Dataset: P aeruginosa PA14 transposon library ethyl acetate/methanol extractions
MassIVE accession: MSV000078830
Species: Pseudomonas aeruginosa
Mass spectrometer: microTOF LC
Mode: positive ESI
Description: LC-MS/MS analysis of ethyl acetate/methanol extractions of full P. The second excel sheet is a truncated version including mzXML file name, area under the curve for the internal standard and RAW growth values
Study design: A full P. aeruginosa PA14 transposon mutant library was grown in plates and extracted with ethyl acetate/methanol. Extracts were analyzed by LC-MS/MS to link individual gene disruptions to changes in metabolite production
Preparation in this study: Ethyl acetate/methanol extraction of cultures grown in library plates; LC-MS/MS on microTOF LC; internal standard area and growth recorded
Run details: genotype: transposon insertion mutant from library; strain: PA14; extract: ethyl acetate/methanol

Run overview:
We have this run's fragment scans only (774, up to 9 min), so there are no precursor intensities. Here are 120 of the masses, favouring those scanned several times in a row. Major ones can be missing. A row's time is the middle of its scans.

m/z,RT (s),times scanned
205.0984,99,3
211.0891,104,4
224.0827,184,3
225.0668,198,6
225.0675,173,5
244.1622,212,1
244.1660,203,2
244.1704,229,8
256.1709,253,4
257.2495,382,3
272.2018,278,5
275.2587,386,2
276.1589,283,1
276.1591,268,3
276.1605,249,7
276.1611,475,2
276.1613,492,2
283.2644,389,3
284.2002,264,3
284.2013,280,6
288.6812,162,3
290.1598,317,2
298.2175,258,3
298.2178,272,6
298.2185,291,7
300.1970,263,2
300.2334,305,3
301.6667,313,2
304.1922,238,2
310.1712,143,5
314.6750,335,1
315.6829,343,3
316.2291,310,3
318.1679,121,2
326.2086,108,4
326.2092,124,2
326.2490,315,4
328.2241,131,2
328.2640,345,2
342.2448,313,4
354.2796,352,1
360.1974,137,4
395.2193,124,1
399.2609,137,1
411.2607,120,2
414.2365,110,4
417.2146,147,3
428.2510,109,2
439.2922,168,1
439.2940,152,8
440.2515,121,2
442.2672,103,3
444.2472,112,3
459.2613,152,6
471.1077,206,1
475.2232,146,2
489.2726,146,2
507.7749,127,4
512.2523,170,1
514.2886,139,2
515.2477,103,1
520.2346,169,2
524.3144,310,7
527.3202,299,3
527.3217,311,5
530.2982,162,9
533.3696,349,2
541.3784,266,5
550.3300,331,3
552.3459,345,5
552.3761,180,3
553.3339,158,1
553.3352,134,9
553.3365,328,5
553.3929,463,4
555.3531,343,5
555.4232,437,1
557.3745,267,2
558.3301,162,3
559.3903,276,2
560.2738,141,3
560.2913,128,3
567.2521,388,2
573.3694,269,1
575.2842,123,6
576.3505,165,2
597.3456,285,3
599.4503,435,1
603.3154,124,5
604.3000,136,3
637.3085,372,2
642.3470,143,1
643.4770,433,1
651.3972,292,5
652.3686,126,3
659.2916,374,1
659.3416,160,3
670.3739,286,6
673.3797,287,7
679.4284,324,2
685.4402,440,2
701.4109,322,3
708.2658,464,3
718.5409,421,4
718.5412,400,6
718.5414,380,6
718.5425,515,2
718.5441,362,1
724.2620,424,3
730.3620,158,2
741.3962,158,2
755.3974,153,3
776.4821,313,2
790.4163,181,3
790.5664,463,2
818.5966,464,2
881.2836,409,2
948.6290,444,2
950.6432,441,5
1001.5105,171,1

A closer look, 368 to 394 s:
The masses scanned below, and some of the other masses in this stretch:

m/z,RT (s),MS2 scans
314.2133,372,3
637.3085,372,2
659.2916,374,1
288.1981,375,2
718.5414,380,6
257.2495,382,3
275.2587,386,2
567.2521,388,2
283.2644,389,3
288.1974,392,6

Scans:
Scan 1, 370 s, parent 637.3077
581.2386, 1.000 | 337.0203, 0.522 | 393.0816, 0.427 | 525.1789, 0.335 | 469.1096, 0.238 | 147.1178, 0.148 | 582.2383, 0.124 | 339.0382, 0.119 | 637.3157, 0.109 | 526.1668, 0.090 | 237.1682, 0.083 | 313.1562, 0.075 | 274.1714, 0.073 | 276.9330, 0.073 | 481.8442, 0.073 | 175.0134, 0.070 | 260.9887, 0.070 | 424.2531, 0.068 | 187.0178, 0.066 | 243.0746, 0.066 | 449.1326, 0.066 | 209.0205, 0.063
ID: Tentative composition C33H51O8P2+.
Peaks: 581.2386 C29H43O8P2+ | 525.1789 C25H35O8P2+ | 393.0816 C15H23O8P2+ | 260.9887 C12H7O3P2+ | 237.1682 C11H25O5+ | 175.0134 C6H8O4P+ | 147.1178 C11H15+
Candidates for C33H50O8P2 [M+H]+, with the chance of each: CC(C)(C)c1ccc(OP2(=O)OCC3(CO2)COP(=O)(Oc2ccc(C(C)(C)C)cc2C(C)(C)C)OC3)c(C(C)(C)C)c1, p=47% | none of these, p=53%

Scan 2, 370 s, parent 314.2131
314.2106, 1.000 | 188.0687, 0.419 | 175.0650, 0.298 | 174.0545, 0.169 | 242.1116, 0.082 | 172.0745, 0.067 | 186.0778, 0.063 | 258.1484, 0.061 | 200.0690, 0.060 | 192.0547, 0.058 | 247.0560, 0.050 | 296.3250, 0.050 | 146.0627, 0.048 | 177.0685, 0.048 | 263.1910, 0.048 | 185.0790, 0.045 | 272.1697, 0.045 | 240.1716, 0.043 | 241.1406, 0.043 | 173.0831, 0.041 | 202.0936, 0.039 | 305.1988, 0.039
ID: Ion C20H28NO2+, likely [M+H]+ of C20H27NO2; structure open.

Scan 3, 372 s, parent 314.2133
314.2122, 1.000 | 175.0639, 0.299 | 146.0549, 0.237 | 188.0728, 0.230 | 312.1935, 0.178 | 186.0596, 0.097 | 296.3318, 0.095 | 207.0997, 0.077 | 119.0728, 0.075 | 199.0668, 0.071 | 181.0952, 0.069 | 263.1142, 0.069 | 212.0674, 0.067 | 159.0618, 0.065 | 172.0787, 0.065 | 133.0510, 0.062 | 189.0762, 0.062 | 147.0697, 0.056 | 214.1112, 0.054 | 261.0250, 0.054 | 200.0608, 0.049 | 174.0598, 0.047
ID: Tentative composition C20H28NO2+. A better scan would help confirm this.

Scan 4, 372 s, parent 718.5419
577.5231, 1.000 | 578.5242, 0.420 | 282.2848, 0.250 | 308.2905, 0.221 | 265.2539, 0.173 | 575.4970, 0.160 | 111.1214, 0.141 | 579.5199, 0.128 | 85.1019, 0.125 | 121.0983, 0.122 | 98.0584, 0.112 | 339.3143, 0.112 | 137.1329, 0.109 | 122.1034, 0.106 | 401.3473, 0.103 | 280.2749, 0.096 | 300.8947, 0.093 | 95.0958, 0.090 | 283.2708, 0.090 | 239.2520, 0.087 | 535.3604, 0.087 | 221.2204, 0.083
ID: Probably PE 34:1, C39H76NO8P, as [M+H]+.
Peaks: 577.5231 C37H69O4+ | 265.2539 C18H33O+ | 137.1329 C10H17+ | 98.0584 C5H8NO+ | 85.1019 C6H13+

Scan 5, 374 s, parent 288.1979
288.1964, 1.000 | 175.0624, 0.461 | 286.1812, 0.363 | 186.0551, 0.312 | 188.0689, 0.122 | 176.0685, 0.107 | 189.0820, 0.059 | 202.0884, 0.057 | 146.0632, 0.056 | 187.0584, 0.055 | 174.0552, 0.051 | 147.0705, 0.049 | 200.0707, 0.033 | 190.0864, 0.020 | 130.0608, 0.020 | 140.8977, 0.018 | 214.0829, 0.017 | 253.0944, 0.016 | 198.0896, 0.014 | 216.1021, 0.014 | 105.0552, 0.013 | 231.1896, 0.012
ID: Probably not a sample metabolite as such: calcium adduct ion, CaC17H30N+.

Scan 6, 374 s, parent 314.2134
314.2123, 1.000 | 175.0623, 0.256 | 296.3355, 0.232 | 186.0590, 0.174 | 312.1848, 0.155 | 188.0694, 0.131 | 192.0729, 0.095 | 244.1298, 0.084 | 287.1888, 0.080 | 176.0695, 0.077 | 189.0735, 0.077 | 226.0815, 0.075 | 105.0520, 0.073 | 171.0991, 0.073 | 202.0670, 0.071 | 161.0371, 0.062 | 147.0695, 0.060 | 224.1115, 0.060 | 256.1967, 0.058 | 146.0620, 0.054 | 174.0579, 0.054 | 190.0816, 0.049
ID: Tentative composition C20H28NO2+. A better scan would help confirm this.

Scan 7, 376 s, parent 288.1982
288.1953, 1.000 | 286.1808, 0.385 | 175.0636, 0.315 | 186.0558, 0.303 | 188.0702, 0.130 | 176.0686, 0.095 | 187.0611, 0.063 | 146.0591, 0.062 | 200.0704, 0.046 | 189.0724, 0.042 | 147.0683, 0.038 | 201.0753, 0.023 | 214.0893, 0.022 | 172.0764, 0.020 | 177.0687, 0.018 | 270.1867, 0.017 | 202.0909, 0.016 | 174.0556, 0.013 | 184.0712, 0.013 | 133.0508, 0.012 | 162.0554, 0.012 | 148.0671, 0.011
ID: Probably not a sample metabolite as such: calcium adduct ion, CaC17H30N+.

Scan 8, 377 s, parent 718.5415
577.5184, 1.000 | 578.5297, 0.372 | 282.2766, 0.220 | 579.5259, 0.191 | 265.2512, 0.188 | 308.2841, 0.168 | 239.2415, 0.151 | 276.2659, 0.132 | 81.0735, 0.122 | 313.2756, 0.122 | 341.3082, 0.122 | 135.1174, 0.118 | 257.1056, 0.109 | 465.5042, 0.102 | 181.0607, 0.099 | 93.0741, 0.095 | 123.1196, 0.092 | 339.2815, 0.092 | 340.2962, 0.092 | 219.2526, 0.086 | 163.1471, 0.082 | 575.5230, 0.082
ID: Ion C39H77NO8P+, likely [M+H]+ of C39H76NO8P; structure open. Likely class: Glycerophospholipids.
Peaks: 578.5297 C33H73NO4P+ | 577.5184 C37H69O4+ | 465.5042 C32H65O+ | 313.2756 C19H37O3+ | 282.2766 C18H36NO+ | 276.2659 C19H34N+ | 265.2512 C18H33O+ | 181.0607 C6H14O4P+ | 163.1471 C12H19+ | 135.1174 C10H15+

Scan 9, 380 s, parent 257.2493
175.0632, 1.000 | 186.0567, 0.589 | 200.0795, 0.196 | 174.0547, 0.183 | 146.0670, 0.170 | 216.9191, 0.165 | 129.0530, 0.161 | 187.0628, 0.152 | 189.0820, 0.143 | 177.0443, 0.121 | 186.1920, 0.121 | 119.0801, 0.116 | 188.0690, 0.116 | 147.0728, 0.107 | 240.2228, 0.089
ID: Tentative composition C16H33O2+. A better scan would help confirm this. Some main peaks are unassigned, so the spectrum may be mixed.

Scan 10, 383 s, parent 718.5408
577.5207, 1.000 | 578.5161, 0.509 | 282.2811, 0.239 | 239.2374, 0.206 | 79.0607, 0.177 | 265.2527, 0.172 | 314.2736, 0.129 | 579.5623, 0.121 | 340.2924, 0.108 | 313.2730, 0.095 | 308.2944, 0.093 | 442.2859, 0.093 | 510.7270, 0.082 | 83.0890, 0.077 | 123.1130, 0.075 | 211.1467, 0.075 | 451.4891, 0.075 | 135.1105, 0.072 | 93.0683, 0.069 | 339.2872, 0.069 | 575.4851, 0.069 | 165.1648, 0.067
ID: Ion C39H77NO8P+, likely [M+H]+ of C39H76NO8P; structure open.
Peaks: 578.5161 C36H68NO4+ | 577.5207 C37H69O4+ | 451.4891 C31H63O+ | 339.2872 C21H39O3+ | 313.2730 C19H37O3+ | 308.2944 C20H38NO+ | 282.2811 C18H36NO+ | 265.2527 C18H33O+ | 239.2374 C16H31O+ | 165.1648 C12H21+ | 93.0683 C7H9+

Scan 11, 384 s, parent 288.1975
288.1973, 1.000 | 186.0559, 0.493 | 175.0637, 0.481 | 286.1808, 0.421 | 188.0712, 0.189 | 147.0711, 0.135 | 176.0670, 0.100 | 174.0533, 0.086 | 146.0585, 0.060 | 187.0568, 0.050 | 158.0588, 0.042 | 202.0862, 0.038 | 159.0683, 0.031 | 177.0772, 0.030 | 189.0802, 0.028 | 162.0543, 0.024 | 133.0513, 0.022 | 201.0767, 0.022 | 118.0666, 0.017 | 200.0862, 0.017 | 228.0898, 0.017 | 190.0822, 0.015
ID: Probably not a sample metabolite as such: calcium adduct ion, CaC17H30N+.

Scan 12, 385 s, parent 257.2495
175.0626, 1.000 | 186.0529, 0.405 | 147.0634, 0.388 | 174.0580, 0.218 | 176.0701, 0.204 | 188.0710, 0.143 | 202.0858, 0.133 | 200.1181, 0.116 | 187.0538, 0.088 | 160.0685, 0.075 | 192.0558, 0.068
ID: Tentative composition C16H33O2+. A better scan would help confirm this. Some main peaks are unassigned, so the spectrum may be mixed.

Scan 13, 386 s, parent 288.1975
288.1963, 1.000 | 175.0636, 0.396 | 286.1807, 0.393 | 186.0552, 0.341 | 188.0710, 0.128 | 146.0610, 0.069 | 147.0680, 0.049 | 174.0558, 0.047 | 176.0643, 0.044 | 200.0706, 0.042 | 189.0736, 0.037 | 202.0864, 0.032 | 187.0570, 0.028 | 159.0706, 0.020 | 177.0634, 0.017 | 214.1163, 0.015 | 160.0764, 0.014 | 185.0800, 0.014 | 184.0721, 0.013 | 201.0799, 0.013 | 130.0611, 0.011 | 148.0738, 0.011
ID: Probably not a sample metabolite as such: calcium adduct ion, CaC17H30N+.

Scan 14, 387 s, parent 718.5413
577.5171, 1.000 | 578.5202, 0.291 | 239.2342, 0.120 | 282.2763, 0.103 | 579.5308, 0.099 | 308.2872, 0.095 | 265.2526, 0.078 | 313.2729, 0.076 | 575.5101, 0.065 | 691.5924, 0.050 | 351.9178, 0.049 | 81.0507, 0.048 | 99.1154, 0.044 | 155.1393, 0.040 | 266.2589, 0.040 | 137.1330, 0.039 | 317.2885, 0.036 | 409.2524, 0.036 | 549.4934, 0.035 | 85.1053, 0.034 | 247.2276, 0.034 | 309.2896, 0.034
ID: Probably PE 34:1, C39H76NO8P, as [M+H]+.
Peaks: 577.5171 C37H69O4+ | 313.2729 C19H37O3+ | 282.2763 C18H36NO+ | 265.2526 C18H33O+ | 239.2342 C16H31O+ | 99.1154 C7H15+

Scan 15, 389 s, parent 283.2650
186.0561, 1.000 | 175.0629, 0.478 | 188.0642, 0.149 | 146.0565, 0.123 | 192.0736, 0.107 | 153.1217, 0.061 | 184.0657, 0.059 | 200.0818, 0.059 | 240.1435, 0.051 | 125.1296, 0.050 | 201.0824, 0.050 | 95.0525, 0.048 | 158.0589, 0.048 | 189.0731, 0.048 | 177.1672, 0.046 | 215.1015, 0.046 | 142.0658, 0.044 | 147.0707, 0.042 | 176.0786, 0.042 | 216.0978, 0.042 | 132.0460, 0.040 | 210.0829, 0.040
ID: Tentative composition C18H35O2+. A better scan would help confirm this. Some main peaks are unassigned, so the spectrum may be mixed.

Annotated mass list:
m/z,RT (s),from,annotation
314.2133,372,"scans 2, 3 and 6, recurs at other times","probably C20H27NO2 [M+H]+ (perhaps background, or a peak's tail)"
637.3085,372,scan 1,tentatively C33H51O8P2+
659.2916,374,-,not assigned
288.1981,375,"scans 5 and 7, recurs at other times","probably a calcium adduct ion (perhaps background, or a peak's tail)"
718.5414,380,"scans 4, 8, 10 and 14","likely PE 34:1, C39H76NO8P [M+H]+"
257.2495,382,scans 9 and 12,tentatively C16H33O2+ (the spectrum may be mixed)
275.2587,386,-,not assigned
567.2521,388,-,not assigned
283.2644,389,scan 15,tentatively C18H35O2+ (the spectrum may be mixed)
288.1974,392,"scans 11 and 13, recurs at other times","probably a calcium adduct ion (perhaps background, or a peak's tail)"